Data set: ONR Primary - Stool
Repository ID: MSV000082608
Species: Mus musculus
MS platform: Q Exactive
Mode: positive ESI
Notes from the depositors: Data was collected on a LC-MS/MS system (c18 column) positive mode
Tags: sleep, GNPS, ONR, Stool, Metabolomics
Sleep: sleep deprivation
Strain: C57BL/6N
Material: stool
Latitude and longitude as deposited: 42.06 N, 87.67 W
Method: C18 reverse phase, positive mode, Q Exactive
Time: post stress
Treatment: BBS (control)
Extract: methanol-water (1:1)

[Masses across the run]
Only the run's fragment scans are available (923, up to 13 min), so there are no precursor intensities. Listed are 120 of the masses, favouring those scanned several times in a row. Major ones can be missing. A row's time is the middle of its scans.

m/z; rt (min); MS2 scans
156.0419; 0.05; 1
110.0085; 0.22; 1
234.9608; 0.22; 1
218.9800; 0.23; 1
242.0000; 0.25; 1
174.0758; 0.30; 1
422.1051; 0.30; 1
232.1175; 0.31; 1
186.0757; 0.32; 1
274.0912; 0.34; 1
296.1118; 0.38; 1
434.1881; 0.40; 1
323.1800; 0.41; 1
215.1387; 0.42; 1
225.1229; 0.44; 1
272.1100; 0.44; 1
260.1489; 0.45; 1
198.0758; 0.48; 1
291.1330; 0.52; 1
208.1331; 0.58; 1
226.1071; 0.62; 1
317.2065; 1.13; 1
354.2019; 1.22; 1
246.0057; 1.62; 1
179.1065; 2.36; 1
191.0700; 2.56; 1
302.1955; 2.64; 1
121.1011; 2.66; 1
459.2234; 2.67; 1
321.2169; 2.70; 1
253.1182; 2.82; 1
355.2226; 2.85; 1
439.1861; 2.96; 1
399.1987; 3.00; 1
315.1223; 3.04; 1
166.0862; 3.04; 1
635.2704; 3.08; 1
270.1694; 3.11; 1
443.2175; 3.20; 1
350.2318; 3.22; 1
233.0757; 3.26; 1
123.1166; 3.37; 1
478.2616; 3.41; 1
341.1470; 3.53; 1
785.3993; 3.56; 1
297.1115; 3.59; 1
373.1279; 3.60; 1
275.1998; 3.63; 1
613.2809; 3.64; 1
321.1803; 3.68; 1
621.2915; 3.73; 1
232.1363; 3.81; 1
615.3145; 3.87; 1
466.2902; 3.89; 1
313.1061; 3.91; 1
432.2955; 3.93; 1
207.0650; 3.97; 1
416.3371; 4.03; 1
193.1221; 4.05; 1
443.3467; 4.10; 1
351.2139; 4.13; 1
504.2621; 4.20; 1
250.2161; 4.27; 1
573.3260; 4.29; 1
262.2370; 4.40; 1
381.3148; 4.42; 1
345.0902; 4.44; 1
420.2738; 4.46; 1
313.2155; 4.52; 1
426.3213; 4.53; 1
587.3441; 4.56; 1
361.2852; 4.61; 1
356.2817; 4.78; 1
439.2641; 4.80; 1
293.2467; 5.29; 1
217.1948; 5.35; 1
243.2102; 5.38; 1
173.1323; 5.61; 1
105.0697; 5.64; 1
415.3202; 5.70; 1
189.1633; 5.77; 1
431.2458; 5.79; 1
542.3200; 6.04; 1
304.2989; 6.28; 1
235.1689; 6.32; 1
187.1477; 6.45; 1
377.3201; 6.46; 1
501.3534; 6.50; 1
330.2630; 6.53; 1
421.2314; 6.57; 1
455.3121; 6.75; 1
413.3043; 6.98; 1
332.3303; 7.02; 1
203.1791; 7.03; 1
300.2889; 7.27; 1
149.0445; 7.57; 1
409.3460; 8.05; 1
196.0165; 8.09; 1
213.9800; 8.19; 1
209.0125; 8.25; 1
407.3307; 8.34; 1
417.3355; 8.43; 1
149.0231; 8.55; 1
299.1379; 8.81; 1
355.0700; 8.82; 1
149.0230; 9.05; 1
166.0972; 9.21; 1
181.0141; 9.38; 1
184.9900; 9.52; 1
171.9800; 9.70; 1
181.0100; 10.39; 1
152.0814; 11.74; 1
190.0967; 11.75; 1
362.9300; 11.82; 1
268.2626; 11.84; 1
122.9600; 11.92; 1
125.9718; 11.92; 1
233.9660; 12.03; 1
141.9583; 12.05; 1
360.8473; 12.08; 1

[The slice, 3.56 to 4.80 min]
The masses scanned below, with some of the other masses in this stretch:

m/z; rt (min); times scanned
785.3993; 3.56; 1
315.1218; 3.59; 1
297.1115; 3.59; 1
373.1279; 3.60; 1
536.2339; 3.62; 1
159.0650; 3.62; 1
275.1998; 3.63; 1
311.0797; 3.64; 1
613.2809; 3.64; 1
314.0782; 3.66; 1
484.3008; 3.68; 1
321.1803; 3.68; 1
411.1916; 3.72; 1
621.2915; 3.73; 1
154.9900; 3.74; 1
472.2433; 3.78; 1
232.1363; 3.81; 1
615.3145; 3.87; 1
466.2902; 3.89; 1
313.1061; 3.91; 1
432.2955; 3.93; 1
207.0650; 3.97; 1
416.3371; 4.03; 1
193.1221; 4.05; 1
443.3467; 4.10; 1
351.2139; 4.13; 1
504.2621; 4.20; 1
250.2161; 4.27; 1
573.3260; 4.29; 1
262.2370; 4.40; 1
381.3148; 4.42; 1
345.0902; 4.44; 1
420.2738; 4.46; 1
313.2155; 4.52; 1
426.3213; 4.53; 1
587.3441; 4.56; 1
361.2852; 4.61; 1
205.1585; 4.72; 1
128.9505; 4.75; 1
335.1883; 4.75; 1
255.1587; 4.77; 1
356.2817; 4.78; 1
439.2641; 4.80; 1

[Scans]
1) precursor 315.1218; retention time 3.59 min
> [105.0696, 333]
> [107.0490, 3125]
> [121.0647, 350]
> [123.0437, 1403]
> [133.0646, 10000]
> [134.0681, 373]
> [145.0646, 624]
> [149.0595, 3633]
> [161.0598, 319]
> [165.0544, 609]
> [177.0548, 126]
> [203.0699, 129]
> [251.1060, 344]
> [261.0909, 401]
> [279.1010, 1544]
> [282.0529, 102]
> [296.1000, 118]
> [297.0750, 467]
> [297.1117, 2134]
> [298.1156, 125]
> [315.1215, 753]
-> Ion C18H19O5+, likely [M+H]+ of C18H18O5; structure open. Class: Furanoid lignans.
Possible structures for C18H18O5 [M+H]+ (probability):
- 5-Hydroxyenterolactone, O=C1OCC(Cc2cccc(O)c2)C1Cc1cc(O)cc(O)c1 (26%)
- 4'-Hydroxyenterolactone, O=C1OCC(Cc2ccc(O)c(O)c2)C1Cc1cccc(O)c1 (10%)
- 4-Hydroxyenterolactone, O=C1OCC(Cc2cccc(O)c2)C1Cc1ccc(O)c(O)c1 (8%)
- 6'-Hydroxyenterolactone, O=C1OCC(Cc2cc(O)ccc2O)C1Cc1cccc(O)c1 (4%)
- 6-Hydroxyenterolactone, O=C1OCC(Cc2cccc(O)c2)C1Cc1cc(O)ccc1O (4%)
- something else (48%)
Peak assignments:
- 107.0490 = C7H7O+
- 123.0437 = C7H7O2+
- 133.0646 = C9H9O+
- 145.0646 = C10H9O+
- 149.0595 = C9H9O2+
- 165.0544 = C9H9O3+
- 261.0909 = C18H13O2+
- 279.1010 = C18H15O3+
- 297.1117 = C18H17O4+
- 315.1215 = C18H19O5+ (precursor)

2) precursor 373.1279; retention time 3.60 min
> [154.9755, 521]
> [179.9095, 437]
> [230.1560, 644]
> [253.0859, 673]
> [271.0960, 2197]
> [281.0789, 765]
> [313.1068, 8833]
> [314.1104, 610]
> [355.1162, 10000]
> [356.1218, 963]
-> Ion C20H21O7+, likely [M+H]+ of C20H20O7; structure open.
Peak assignments:
- 253.0859 = C16H13O3+
- 271.0960 = C16H15O4+
- 313.1068 = C18H17O5+
- 355.1162 = C20H19O6+

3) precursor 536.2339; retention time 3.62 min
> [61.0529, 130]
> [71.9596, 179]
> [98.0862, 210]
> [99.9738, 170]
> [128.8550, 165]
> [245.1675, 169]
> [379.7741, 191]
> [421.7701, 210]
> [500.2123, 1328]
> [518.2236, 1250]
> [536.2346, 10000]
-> Ion formula probably C24H34N5O9+.
Possible structures for C24H33N5O9 [M+H]+ (probability):
- Cc1cc2nc3c(=O)[nH]c(=O)nc-3n(CCCCCCC(=O)O)c2cc1NCC(O)C(O)C(O)C(O)CO (6%)
- Cc1cc2nc3c(=O)n(CCCCCCC(=O)O)c(=O)[nH]c3nc2cc1NCC(O)C(O)C(O)C(O)CO (5%)
- CC(C)C1NC(=O)C(CC(=O)O)NC(=O)C(Cc2ccc(O)cc2)N(C)C(=O)C(CO)NC(=O)CNC1=O (in silico) (3%)
- something else (86%)
Peak assignments:
- 500.2123 = C24H30N5O7+
- 518.2236 = C24H32N5O8+
- 536.2346 = C24H34N5O9+ (precursor)

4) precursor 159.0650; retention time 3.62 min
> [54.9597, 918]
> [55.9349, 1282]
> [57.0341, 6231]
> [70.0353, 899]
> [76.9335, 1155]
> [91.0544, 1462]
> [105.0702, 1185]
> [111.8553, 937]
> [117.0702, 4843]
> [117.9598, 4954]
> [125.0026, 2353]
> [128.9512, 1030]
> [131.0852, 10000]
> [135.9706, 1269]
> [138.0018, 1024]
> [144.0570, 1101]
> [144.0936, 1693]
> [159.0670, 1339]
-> Ion formula probably C7H11O4+. This scan alone may not settle the call.

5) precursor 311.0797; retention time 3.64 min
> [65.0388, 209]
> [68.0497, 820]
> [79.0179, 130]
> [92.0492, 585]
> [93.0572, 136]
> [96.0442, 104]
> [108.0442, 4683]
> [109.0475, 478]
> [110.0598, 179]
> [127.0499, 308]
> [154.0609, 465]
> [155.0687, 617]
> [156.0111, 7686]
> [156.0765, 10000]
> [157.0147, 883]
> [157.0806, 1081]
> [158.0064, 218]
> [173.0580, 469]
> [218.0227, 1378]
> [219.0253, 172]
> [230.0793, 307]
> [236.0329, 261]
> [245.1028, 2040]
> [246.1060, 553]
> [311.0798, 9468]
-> [M+H]+ of C12H14N4O4S, probably Sulfadimethoxine, COc1cc(NS(=O)(=O)c2ccc(N)cc2)nc(OC)n1.
Possible structures for C12H14N4O4S [M+H]+ (probability):
- Sulfadimethoxine, COc1cc(NS(=O)(=O)c2ccc(N)cc2)nc(OC)n1 (79%)
- sulphamoprine, COc1cc(OC)nc(NS(=O)(=O)c2ccc(N)cc2)n1 (9%)
- Sulfadoxine, COc1ncnc(NS(=O)(=O)c2ccc(N)cc2)c1OC (5%)
- something else (7%)
Peak assignments:
- 68.0497 = C4H6N+
- 92.0492 = C6H6N+ from *c1ccc(N)cc1
- 108.0442 = C6H6NO+
- 154.0609 = C6H8N3O2+ from *Nc1cc(OC)nc(OC)n1
- 156.0111 = C6H6NO2S+ from *S(=O)(=O)c1ccc(N)cc1
- 156.0765 = C6H10N3O2+ from *Nc1cc(OC)nc(OC)n1
- 218.0227 = C6H8N3O4S+ from *S(=O)(=O)Nc1cc(OC)nc(OC)n1
- 245.1028 = C12H13N4O2+
- 311.0798 = C12H15N4O4S+ (precursor)

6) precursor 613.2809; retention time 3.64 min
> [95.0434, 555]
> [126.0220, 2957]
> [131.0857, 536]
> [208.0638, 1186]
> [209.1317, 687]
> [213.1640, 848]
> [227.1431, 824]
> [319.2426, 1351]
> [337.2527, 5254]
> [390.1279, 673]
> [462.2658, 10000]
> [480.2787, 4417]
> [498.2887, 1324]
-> [M+NH4]+ of C26H45NO10S2; a weak lead is 3-Sulfocholyltaurine, CC(CCC(=O)NCCS(=O)(=O)O)C1CCC2C3C(O)CC4CC(OS(=O)(=O)O)CCC4(C)C3CC(O)C12C or something close to it.
Possible structures for C26H45NO10S2 [M+NH4]+ (probability):
- 3-Sulfocholyltaurine, CC(CCC(=O)NCCS(=O)(=O)O)C1CCC2C3C(O)CC4CC(OS(=O)(=O)O)CCC4(C)C3CC(O)C12C (28%)
- CC(CCC(=O)NCCS(=O)(=O)O)C1CCC2C3C(OS(=O)(=O)O)CC4CC(O)CCC4(C)C3CC(O)C12C (14%)
- CC(CCC(=O)NCCS(=O)(=O)O)C1CCC2C3C(O)CC4CC(O)CCC4(C)C3CC(OS(=O)(=O)O)C12C (in silico) (3%)
- something else (55%)
Peak assignments:
- 126.0220 = C2H8NO3S+
- 131.0857 = C10H11+
- 208.0638 = C7H14NO4S+
- 213.1640 = C16H21+
- 227.1431 = C16H19O+
- 319.2426 = C24H31+

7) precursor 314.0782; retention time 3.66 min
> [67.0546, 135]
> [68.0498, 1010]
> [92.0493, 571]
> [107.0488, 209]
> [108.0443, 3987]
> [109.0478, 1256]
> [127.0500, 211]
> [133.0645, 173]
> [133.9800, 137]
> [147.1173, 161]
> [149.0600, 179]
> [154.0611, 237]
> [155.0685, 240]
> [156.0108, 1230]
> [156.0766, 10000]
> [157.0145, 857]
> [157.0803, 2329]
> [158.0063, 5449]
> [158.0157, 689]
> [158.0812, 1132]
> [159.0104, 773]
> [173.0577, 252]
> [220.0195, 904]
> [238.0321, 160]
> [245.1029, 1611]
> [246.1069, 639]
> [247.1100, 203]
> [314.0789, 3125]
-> Low-mass fragments fit 156.0766 C6H10N3O2+, 108.0443 C6H6NO+, 92.0493 C6H6N+, 68.0498 C4H6N+.

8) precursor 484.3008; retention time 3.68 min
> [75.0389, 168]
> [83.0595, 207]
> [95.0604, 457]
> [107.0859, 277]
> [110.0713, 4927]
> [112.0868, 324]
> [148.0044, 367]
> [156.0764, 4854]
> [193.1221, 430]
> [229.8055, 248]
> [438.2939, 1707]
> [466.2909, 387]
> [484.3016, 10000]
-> Ion C24H42N3O7+, likely [M+H]+ of C24H41N3O7; structure open.
Possible structures for C24H41N3O7 [M+H]+ (probability):
- CC(CCCCCCCCCC(=O)NC(Cc1cnc[nH]1)C(=O)O)OC1OC(C)C(O)CC1O (in silico) (11%)
- something else (89%)
Peak assignments:
- 83.0595 = C4H7N2+
- 95.0604 = C5H7N2+
- 107.0859 = C8H11+
- 110.0713 = C5H8N3+
- 112.0868 = C5H10N3+
- 156.0764 = C6H10N3O2+
- 193.1221 = C12H17O2+
- 438.2939 = C23H40N3O5+
- 466.2909 = C24H40N3O6+
- 484.3016 = C24H42N3O7+ (precursor)

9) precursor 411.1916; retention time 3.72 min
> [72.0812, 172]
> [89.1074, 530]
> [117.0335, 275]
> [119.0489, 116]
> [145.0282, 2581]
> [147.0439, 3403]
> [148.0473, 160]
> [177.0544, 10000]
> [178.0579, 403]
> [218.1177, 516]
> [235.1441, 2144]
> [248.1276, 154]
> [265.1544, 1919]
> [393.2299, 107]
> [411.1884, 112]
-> [M+H]+ of C23H26N2O5, probably COc1cc(C=CC(=O)NCCCCNC(=O)C=Cc2ccc(O)cc2)ccc1O.
Possible structures for C23H26N2O5 [M+H]+ (probability):
- COc1cc(C=CC(=O)NCCCCNC(=O)C=Cc2ccc(O)cc2)ccc1O (73%)
- Coumaroyl feruloylputrescine, COc1cc(C=CC(=O)N(CCCCN)C(=O)C=Cc2ccc(O)cc2)ccc1O (4%)
- something else (23%)
Peak assignments:
- 89.1074 = C4H13N2+
- 145.0282 = C9H5O2+
- 147.0439 = C9H7O2+ coumaroyl acylium
- 177.0544 = C10H9O3+ feruloyl acylium
- 218.1177 = C13H16NO2+ from *CCCCNC(=O)C=Cc1ccc(O)cc1
- 235.1441 = C13H19N2O2+ from *NCCCCNC(=O)C=Cc1ccc(O)cc1
- 265.1544 = C14H21N2O3+
- 411.1884 = C23H27N2O5+ (precursor)

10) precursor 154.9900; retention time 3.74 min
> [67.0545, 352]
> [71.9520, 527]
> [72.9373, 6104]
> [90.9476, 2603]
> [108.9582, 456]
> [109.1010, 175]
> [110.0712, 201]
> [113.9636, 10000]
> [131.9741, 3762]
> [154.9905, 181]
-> Reads as inorganic or metal-containing ion.

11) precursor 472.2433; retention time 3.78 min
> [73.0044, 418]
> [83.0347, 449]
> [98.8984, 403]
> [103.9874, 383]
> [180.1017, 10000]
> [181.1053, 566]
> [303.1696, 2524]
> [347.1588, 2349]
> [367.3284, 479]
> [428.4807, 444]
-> Ion formula probably C25H34N3O6+. Another ion of the same compound would help confirm this.
Peak assignments:
- 180.1017 = C10H14NO2+
- 303.1696 = C17H23N2O3+
- 347.1588 = C18H23N2O5+

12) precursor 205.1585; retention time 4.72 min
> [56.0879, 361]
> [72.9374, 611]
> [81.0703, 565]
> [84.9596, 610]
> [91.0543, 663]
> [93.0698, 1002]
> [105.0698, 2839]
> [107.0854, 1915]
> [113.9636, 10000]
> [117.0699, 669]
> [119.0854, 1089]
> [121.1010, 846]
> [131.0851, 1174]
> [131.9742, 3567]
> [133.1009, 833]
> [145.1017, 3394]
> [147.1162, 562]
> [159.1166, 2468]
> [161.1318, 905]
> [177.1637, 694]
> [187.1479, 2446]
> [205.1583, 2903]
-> The ion is C14H21O+.
Possible structures for C14H20O [M+H]+ (probability):
- 2-Benzylidene-1-heptanol, CCCCCC(=Cc1ccccc1)CO (12%)
- something else (88%)
Peak assignments:
- 81.0703 = C6H9+
- 91.0543 = C7H7+
- 93.0698 = C7H9+
- 105.0698 = C8H9+
- 107.0854 = C8H11+
- 117.0699 = C9H9+
- 119.0854 = C9H11+
- 121.1010 = C9H13+
- 131.0851 = C10H11+
- 133.1009 = C10H13+
- 145.1017 = C11H13+
- 147.1162 = C11H15+
- 159.1166 = C12H15+
- 161.1318 = C12H17+
- 177.1637 = C13H21+
- 187.1479 = C14H19+
- 205.1583 = C14H21O+ (precursor)

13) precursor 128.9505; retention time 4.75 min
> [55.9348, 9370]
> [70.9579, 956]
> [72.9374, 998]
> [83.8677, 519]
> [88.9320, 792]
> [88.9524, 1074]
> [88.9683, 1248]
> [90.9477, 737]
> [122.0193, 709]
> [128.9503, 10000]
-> Reads as inorganic or metal-containing ion.

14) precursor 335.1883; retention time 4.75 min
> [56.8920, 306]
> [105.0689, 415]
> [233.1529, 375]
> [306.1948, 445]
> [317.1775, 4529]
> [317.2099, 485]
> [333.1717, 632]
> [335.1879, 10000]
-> Ion formula probably C19H28ClN2O+. This scan alone may not settle the call.
Peak assignments:
- 105.0689 = C8H9+
- 317.1775 = C19H26ClN2+
- 335.1879 = C19H28ClN2O+ (precursor)

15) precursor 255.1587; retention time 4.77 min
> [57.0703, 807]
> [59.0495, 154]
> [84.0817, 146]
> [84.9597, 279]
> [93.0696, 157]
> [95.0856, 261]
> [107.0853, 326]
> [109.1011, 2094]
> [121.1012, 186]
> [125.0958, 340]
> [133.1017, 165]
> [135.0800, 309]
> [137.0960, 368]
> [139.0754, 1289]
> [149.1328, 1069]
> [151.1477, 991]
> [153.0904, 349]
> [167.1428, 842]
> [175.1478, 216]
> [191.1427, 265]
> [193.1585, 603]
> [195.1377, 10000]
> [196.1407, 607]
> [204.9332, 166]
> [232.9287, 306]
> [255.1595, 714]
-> Ion C14H23O4+, likely [M+H]+ of C14H22O4; structure open.
Peak assignments:
- 57.0703 = C4H9+
- 109.1011 = C8H13+
- 139.0754 = C8H11O2+
- 149.1328 = C11H17+
- 151.1477 = C11H19+
- 167.1428 = C11H19O+
- 193.1585 = C13H21O+
- 195.1377 = C12H19O2+
- 255.1595 = C14H23O4+ (precursor)

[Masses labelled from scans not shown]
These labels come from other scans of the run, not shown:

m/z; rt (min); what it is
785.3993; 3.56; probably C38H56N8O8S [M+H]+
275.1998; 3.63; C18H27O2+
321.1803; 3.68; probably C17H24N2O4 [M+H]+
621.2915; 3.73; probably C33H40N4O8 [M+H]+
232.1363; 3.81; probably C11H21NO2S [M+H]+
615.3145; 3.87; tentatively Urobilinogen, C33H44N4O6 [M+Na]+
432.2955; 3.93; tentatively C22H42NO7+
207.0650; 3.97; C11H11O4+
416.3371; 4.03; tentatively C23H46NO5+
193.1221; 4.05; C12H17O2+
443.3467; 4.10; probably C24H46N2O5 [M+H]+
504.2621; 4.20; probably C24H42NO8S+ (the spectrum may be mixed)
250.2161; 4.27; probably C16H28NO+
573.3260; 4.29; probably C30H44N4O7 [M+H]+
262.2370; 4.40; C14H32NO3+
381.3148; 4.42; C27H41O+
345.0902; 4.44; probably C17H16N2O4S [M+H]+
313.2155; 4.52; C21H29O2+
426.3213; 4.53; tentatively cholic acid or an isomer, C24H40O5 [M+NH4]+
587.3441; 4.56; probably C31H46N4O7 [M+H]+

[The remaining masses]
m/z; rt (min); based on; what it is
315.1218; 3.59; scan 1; probably C18H18O5 [M+H]+
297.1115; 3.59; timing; probably [M+H-H2O]+ of the molecule that gives 315.1218 (C18H18O5)
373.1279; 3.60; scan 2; probably C20H20O7 [M+H]+
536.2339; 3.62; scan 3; tentatively C24H34N5O9+
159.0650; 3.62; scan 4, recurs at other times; tentatively C7H11O4+ (perhaps background, or a peak's tail)
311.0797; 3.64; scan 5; likely Sulfadimethoxine, C12H14N4O4S [M+H]+, often an added standard
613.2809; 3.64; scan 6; tentatively 3-Sulfocholyltaurine or an isomer, C26H45NO10S2 [M+NH4]+
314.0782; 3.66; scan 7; unknown
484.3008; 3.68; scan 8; probably C24H41N3O7 [M+H]+
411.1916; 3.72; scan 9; likely COc1cc(C=CC(=O)NCCCCNC(=O)C=Cc2ccc(O)cc2)ccc1O, C23H26N2O5 [M+H]+
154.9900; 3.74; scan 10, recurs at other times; probably an inorganic or metal-containing ion (perhaps background, or a peak's tail)
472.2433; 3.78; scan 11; tentatively C25H34N3O6+
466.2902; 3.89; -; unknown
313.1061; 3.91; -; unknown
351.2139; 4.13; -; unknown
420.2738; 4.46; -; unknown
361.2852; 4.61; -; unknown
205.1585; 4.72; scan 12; C14H21O+
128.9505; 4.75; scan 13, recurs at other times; probably an inorganic or metal-containing ion (perhaps background, or a peak's tail)
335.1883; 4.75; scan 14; tentatively C19H28ClN2O+
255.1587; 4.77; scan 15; probably C14H22O4 [M+H]+
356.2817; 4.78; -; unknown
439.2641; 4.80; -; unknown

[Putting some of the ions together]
- At 3.59 min, 2 masses probably come from one molecule, C18H18O5: 315.1218 [M+H]+ and 297.1115 [M+H-H2O]+.